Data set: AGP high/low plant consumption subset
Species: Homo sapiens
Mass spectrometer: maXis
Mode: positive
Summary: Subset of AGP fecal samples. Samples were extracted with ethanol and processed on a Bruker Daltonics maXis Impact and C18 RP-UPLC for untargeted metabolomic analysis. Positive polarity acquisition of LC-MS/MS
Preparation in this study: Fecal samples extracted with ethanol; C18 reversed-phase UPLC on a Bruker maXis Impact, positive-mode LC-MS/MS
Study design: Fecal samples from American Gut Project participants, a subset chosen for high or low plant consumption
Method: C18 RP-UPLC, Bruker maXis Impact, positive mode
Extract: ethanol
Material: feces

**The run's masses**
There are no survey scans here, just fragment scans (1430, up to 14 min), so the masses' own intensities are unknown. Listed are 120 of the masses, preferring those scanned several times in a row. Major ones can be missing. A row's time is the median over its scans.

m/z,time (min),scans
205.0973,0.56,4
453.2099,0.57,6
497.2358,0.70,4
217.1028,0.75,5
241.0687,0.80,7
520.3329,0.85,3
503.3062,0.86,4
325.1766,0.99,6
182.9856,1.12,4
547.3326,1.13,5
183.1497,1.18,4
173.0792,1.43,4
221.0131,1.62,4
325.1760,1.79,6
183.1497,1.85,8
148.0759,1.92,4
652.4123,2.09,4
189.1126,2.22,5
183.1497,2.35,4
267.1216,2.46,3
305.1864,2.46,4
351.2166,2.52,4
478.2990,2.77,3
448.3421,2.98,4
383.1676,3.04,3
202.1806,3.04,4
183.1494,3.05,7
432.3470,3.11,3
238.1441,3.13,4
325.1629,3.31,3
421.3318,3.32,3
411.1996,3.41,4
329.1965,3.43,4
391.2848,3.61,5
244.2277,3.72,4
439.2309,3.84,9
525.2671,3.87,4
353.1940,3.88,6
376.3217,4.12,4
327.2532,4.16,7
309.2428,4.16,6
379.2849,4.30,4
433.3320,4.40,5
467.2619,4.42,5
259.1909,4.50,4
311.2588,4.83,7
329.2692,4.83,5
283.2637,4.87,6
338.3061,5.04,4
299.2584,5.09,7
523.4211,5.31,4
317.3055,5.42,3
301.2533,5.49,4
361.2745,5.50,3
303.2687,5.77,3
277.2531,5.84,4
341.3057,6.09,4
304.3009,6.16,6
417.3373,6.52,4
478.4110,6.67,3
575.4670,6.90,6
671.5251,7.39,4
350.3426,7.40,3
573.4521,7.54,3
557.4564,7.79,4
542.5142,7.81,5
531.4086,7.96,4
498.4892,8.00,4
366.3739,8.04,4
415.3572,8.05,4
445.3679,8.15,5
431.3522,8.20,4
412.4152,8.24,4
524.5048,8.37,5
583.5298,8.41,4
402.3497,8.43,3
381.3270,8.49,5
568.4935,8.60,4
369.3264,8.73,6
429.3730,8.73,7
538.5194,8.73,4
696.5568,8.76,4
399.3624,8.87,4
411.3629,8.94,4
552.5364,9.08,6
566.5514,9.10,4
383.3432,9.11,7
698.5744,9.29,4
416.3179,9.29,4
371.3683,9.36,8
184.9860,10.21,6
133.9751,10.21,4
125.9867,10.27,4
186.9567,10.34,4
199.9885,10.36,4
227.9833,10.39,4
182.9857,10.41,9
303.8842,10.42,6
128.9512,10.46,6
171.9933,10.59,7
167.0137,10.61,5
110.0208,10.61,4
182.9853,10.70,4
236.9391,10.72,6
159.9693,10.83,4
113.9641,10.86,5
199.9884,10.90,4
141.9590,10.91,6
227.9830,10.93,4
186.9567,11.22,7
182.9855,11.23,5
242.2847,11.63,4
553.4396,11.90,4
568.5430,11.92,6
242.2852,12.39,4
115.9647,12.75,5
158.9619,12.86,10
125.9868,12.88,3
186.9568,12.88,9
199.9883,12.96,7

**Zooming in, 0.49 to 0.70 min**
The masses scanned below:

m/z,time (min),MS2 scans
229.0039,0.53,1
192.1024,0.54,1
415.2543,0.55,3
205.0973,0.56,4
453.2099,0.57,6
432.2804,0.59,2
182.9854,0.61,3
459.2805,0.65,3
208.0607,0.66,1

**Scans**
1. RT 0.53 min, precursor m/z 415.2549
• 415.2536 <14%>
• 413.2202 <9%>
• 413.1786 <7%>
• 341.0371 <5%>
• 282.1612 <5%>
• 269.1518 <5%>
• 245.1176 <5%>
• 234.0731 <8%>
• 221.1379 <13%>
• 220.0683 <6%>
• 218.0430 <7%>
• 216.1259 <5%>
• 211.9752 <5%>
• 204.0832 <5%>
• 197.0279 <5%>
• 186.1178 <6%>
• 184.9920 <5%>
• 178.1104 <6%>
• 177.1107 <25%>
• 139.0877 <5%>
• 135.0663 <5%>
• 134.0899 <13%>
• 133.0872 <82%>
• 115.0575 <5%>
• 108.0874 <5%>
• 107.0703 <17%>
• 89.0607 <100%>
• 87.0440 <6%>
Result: Likely Nonaethylene glycol, OCCOCCOCCOCCOCCOCCOCCOCCOCCO (C18H38O10, [M+H]+). This scan alone may not settle the call.
Candidates for C18H38O10 [M+H]+, with the chance of each:
- Nonaethylene glycol, OCCOCCOCCOCCOCCOCCOCCOCCOCCO: 71%
- COCOCOCCCOCOCCCOCOCCCOCCOCCO: 3%
- OCCOCCOCCOCCOCCOCC(O)CCC(CO)(CO)CO: 3%
- not listed: 23%
Annotated peaks:
- m/z 87.0440 C4H7O2+
- m/z 89.0607 C4H9O2+
- m/z 107.0703 C4H11O3+
- m/z 133.0872 C6H13O3+
- m/z 135.0663 C5H11O4+
- m/z 415.2536 C18H39O10+ (precursor)

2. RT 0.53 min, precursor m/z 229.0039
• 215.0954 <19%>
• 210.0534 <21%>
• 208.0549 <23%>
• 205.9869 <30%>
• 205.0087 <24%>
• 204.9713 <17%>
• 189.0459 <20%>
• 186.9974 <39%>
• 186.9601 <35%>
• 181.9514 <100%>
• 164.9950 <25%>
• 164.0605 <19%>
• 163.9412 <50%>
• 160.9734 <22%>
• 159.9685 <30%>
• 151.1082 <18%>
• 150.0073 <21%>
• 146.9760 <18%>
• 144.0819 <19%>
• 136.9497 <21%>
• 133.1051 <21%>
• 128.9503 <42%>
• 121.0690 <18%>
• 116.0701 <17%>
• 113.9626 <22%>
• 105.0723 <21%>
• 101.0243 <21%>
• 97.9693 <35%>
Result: Formula: undetermined. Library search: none.

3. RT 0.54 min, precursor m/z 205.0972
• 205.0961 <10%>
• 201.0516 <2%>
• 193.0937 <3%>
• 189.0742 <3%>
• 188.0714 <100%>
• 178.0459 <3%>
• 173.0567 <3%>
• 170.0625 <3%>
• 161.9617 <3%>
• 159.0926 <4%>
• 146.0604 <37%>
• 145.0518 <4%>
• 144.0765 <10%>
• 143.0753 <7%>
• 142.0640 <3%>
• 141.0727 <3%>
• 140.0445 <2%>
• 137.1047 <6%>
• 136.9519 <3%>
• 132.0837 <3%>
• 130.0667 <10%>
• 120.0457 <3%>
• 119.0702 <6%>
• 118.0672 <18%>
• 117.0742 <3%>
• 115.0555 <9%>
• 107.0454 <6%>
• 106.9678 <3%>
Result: Likely Tryptophan, NC(Cc1c[nH]c2ccccc12)C(=O)O (C11H12N2O2, [M+H]+). Class: Indoles and derivatives. This scan alone may not settle the call.
Candidates for C11H12N2O2 [M+H]+, with the chance of each:
- Tryptophan, NC(Cc1c[nH]c2ccccc12)C(=O)O: 87%
- not listed: 13%
Annotated peaks:
- m/z 115.0555 C9H7+ (C2H6N2O2 lost)
- m/z 146.0604 C9H8NO+ (C2H5NO lost)
- m/z 159.0926 C10H11N2+ tryptophan immonium
- m/z 188.0714 C11H10NO2+ (NH3 lost)
- m/z 205.0961 C11H13N2O2+ (precursor)

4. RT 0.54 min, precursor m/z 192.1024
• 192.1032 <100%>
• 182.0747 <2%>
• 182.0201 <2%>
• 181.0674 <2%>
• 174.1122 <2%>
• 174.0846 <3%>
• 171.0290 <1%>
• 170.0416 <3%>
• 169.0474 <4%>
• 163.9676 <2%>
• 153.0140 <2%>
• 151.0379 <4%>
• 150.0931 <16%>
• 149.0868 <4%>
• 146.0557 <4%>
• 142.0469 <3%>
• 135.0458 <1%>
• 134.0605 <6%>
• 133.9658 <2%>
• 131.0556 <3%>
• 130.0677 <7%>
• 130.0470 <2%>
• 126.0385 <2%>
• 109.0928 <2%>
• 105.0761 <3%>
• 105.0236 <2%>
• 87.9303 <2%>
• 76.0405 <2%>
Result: Ion formula C11H14NO2+; adduct and structure open. This scan alone may not settle the call.

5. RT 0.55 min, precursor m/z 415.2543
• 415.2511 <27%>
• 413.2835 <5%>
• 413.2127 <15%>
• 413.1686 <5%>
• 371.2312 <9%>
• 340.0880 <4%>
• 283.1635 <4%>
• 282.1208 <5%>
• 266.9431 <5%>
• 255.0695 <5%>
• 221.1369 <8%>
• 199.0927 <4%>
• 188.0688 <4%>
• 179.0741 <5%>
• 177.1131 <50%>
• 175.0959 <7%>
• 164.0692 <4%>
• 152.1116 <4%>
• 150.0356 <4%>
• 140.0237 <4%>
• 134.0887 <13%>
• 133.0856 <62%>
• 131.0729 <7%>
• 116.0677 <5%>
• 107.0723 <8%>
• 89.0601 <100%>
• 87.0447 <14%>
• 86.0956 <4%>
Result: [M+H]+ of C18H38O10; best candidate, uncertain: Nonaethylene glycol, OCCOCCOCCOCCOCCOCCOCCOCCOCCO. This scan alone may not settle the call.
Candidates for C18H38O10 [M+H]+, with the chance of each:
- Nonaethylene glycol, OCCOCCOCCOCCOCCOCCOCCOCCOCCO: 59%
- OCCOCCOCCOCC(COCCO)COCCOCCOCCO: 3%
- not listed: 38%
Annotated peaks:
- m/z 87.0447 C4H7O2+
- m/z 89.0601 C4H9O2+
- m/z 133.0856 C6H13O3+
- m/z 177.1131 C8H17O4+
- m/z 415.2511 C18H39O10+ (precursor)

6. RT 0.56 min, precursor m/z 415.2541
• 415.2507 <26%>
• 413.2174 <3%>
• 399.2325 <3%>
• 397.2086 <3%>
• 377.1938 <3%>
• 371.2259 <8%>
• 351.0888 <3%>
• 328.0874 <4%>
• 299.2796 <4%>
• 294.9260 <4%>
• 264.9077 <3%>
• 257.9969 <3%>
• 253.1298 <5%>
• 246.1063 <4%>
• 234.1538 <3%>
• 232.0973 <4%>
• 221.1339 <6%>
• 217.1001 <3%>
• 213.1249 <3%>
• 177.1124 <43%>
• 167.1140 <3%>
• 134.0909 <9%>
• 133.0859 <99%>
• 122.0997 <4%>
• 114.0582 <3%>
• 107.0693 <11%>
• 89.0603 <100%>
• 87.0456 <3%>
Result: [M+H]+ of C18H38O10; best candidate, uncertain: Nonaethylene glycol, OCCOCCOCCOCCOCCOCCOCCOCCOCCO. This scan alone may not settle the call.
Candidates for C18H38O10 [M+H]+, with the chance of each:
- Nonaethylene glycol, OCCOCCOCCOCCOCCOCCOCCOCCOCCO: 59%
- OCCOCCOCCOCC(COCCO)COCCOCCOCCO: 3%
- not listed: 38%
Annotated peaks:
- m/z 89.0603 C4H9O2+
- m/z 133.0859 C6H13O3+
- m/z 177.1124 C8H17O4+
- m/z 221.1339 C17H17+
- m/z 253.1298 C10H21O7+
- m/z 415.2507 C18H39O10+ (precursor)

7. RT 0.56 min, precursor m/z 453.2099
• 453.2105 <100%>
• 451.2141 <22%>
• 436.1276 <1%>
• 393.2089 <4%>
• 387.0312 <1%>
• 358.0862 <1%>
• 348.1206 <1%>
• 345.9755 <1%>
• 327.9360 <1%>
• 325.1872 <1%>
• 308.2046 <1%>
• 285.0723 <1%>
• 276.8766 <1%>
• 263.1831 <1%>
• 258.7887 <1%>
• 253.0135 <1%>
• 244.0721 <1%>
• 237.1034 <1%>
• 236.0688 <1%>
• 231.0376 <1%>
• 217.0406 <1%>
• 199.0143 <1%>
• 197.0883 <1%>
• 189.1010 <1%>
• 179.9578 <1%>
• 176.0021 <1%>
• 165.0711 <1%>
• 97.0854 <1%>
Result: Elutes with scan 1, and the two masses fit one molecule, C18H38O10, as [M+H]+ there and [M+K]+ here. That would make the ion C18H38KO10+.

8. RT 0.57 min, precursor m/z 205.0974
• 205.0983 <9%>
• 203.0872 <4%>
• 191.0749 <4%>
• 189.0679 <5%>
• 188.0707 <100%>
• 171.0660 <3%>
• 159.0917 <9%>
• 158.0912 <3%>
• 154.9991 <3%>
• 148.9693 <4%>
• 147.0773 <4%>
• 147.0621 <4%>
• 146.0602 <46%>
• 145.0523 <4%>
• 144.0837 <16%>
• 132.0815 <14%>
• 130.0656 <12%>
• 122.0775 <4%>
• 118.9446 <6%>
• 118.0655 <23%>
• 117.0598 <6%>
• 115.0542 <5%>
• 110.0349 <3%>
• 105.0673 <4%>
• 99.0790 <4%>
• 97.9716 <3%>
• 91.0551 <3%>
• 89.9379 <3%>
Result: Likely Tryptophan, NC(Cc1c[nH]c2ccccc12)C(=O)O (C11H12N2O2, [M+H]+). Class: Indoles and derivatives.
Candidates for C11H12N2O2 [M+H]+, with the chance of each:
- Tryptophan, NC(Cc1c[nH]c2ccccc12)C(=O)O: 80%
- not listed: 20%
Annotated peaks:
- m/z 115.0542 C9H7+ (C2H6N2O2 lost)
- m/z 118.0655 C8H8N+ (C3H5NO2 lost)
- m/z 130.0656 C9H8N+ indolylmethyl (quinolinium)
- m/z 132.0815 C9H10N+ (C2H3NO2 lost)
- m/z 146.0602 C9H8NO+ (C2H5NO lost)
- m/z 159.0917 C10H11N2+ tryptophan immonium
- m/z 188.0707 C11H10NO2+ (NH3 lost)
- m/z 205.0983 C11H13N2O2+ (precursor)

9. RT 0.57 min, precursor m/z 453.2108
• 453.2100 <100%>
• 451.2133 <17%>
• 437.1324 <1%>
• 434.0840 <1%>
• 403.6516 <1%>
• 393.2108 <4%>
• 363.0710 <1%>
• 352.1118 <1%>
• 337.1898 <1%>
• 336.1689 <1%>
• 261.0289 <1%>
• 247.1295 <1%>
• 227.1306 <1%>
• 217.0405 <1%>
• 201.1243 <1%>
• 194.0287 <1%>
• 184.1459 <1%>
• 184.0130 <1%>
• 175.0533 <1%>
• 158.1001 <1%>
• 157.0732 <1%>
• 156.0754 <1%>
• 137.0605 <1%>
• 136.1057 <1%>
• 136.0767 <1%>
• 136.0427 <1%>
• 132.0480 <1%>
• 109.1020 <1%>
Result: Appears at about the same time as scan 1, and together they fit one molecule, C18H38O10, as [M+H]+ there and [M+K]+ here. From this scan alone: Fragments with one fitting formula: 137.0605 C8H9O2+, 136.0767 C8H10NO+, 109.1020 C8H13+. Formula: undetermined. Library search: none.

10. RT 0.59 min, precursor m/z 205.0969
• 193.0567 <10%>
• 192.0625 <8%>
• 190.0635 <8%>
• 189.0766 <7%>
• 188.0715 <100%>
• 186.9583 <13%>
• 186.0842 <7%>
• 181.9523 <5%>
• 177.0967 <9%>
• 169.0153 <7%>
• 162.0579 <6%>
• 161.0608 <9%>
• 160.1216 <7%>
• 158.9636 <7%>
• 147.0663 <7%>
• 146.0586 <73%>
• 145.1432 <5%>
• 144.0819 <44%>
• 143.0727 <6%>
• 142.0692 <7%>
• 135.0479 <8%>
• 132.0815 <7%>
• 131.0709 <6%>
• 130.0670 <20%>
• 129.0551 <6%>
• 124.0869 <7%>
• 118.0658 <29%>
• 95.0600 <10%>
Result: Likely Tryptophan, NC(Cc1c[nH]c2ccccc12)C(=O)O (C11H12N2O2, [M+H]+). Class: Indoles and derivatives.
Candidates for C11H12N2O2 [M+H]+, with the chance of each:
- Tryptophan, NC(Cc1c[nH]c2ccccc12)C(=O)O: 86%
- not listed: 14%
Annotated peaks:
- m/z 95.0600 C5H7N2+
- m/z 118.0658 C8H8N+ (C3H5NO2 lost)
- m/z 132.0815 C9H10N+ (C2H3NO2 lost)
- m/z 144.0819 C10H10N+ (CH3NO2 lost)
- m/z 161.0608 C10H9O2+ (CH4N2 lost)
- m/z 188.0715 C11H10NO2+ (NH3 lost)

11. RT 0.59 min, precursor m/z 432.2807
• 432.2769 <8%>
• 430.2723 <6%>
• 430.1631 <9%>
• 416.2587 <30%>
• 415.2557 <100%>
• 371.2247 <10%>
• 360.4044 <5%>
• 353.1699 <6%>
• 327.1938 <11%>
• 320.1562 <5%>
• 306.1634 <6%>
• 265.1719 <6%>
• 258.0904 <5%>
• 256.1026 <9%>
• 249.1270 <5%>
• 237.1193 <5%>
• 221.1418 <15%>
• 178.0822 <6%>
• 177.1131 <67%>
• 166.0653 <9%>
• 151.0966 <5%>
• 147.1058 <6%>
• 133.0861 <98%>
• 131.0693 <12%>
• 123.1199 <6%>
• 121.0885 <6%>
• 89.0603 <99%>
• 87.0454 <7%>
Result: Comes out with scan 1, and the two masses fit one molecule, C18H38O10, as [M+H]+ there and [M+NH4]+ here. Likely Nonaethylene glycol, OCCOCCOCCOCCOCCOCCOCCOCCOCCO (C18H38O10, [M+NH4]+).
Candidates for C18H38O10 [M+NH4]+, with the chance of each:
- Nonaethylene glycol, OCCOCCOCCOCCOCCOCCOCCOCCOCCO: 72%
- not listed: 28%
Annotated peaks:
- m/z 87.0454 C4H7O2+
- m/z 89.0603 C4H9O2+
- m/z 133.0861 C6H13O3+
- m/z 151.0966 C6H15O4+
- m/z 166.0653 C12H8N+
- m/z 177.1131 C8H17O4+
- m/z 221.1418 C13H19NO2+•
- m/z 415.2557 C18H39O10+ (NH3 lost)

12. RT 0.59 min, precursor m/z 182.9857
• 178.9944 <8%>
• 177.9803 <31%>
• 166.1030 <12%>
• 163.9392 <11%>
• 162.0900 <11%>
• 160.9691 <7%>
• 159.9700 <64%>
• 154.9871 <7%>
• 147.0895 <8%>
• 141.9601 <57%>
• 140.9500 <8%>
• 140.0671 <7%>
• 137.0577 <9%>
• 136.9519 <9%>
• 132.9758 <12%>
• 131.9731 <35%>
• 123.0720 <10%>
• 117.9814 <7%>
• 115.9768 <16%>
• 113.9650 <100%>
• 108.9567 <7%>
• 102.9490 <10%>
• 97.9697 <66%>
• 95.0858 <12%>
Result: Likely inorganic or metal-containing ion.

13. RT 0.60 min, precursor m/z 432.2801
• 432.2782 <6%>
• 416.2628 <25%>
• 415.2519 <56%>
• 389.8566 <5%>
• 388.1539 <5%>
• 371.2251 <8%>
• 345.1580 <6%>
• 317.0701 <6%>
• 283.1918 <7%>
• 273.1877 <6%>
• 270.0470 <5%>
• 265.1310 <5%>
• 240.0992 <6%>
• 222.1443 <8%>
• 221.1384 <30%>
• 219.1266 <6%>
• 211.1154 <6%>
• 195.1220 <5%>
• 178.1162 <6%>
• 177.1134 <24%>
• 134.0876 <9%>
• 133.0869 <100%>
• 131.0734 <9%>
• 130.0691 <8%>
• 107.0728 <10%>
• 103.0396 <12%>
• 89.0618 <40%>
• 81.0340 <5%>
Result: Appears at about the same time as scan 1, and the two masses fit one molecule, C18H38O10, as [M+H]+ there and [M+NH4]+ here. [M+NH4]+ of C18H38O10; best candidate, uncertain: Nonaethylene glycol, OCCOCCOCCOCCOCCOCCOCCOCCOCCO. This ion alone may not settle the call.
Annotated peaks:
- m/z 81.0340 C5H5O+
- m/z 103.0396 C4H7O3+
- m/z 133.0869 C6H13O3+
- m/z 177.1134 C8H17O4+
- m/z 221.1384 C10H21O5+
- m/z 283.1918 C16H27O4+
- m/z 432.2782 C18H42NO10+ (precursor)

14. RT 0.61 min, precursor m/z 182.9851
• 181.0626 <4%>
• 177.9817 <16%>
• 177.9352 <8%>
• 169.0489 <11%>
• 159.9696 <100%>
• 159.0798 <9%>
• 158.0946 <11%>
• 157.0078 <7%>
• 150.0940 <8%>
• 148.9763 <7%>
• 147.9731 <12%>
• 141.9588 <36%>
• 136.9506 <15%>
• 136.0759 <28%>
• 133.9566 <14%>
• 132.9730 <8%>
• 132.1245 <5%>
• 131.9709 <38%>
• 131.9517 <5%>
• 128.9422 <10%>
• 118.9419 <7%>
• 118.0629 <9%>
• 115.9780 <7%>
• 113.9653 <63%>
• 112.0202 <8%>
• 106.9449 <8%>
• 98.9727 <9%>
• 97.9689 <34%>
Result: Likely inorganic or metal-containing ion.

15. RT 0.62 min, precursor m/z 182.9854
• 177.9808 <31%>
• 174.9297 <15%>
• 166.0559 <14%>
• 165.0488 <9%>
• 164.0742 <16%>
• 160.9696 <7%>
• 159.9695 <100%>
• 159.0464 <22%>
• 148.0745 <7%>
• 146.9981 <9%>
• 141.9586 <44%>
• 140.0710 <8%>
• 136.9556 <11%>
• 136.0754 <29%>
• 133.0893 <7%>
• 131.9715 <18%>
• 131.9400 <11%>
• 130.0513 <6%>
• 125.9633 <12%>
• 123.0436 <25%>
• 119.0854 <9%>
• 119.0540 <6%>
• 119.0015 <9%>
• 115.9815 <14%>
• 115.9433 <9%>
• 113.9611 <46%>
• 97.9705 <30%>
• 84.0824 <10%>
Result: Likely inorganic or metal-containing ion. This scan alone may not settle the call.

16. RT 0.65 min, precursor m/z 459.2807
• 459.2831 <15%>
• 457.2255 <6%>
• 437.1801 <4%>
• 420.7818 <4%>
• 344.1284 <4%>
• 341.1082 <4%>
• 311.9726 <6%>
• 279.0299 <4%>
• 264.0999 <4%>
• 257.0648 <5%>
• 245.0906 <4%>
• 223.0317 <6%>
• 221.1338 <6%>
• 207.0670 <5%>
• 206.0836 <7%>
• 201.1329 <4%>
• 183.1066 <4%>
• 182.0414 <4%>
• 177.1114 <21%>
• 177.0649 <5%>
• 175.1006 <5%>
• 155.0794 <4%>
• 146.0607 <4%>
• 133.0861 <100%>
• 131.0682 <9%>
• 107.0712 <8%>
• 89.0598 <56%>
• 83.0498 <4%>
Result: Likely decaethylene glycol, OCCOCCOCCOCCOCCOCCOCCOCCOCCOCCO (C20H42O11, [M+H]+).
Candidates for C20H42O11 [M+H]+, with the chance of each:
- decaethylene glycol, OCCOCCOCCOCCOCCOCCOCCOCCOCCOCCO: 82%
- not listed: 18%
Annotated peaks:
- m/z 89.0598 C4H9O2+
- m/z 107.0712 C4H11O3+
- m/z 133.0861 C6H13O3+
- m/z 207.0670 C11H11O4+
- m/z 221.1338 C17H17+
- m/z 459.2831 C20H43O11+ (precursor)

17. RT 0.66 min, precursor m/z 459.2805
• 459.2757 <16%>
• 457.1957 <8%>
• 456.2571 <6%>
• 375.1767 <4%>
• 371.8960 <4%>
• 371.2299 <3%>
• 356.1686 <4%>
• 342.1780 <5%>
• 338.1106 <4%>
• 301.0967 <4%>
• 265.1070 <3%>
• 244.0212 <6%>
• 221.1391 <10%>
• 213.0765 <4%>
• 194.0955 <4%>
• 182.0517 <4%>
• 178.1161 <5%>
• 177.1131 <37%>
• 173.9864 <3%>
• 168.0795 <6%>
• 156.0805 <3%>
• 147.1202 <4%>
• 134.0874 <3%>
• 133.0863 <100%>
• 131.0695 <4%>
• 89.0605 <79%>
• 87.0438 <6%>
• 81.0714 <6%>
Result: [M+H]+ of C20H42O11; best candidate, uncertain: decaethylene glycol, OCCOCCOCCOCCOCCOCCOCCOCCOCCOCCO. Class: Organooxygen compounds.
Candidates for C20H42O11 [M+H]+, with the chance of each:
- decaethylene glycol, OCCOCCOCCOCCOCCOCCOCCOCCOCCOCCO: 53%
- not listed: 47%
Annotated peaks:
- m/z 87.0438 C4H7O2+
- m/z 89.0605 C4H9O2+
- m/z 133.0863 C6H13O3+
- m/z 177.1131 C8H17O4+
- m/z 221.1391 C10H21O5+

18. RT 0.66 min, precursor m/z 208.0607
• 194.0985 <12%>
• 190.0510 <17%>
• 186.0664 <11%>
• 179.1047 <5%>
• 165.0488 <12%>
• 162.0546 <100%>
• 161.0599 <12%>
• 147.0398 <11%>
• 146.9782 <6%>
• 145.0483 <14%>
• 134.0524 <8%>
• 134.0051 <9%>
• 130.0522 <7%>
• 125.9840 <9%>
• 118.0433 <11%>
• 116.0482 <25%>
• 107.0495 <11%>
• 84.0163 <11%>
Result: Ion formula C10H10NO4+; adduct and structure open.

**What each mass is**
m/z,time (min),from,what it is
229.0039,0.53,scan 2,unassigned
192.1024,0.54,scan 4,probably C11H14NO2+
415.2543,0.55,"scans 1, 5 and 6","likely Nonaethylene glycol, C18H38O10 [M+H]+, usually a lab contaminant"
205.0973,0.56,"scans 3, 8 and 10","likely Tryptophan, C11H12N2O2 [M+H]+"
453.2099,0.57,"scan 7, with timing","probably [M+K]+ of the molecule that gives 415.2543 (likely Nonaethylene glycol), usually a lab contaminant"
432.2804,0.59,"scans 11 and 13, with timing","probably [M+NH4]+ of the molecule that gives 415.2543 (likely Nonaethylene glycol), usually a lab contaminant"
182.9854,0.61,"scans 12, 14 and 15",probably an inorganic or metal-containing ion
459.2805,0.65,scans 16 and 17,"likely decaethylene glycol, C20H42O11 [M+H]+, usually a lab contaminant"
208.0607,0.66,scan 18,probably C10H10NO4+

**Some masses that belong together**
- At 0.55 min, 3 masses probably come from one molecule, likely Nonaethylene glycol (C18H38O10), usually a lab contaminant: 415.2543 [M+H]+, 432.2804 [M+NH4]+ and 453.2099 [M+K]+.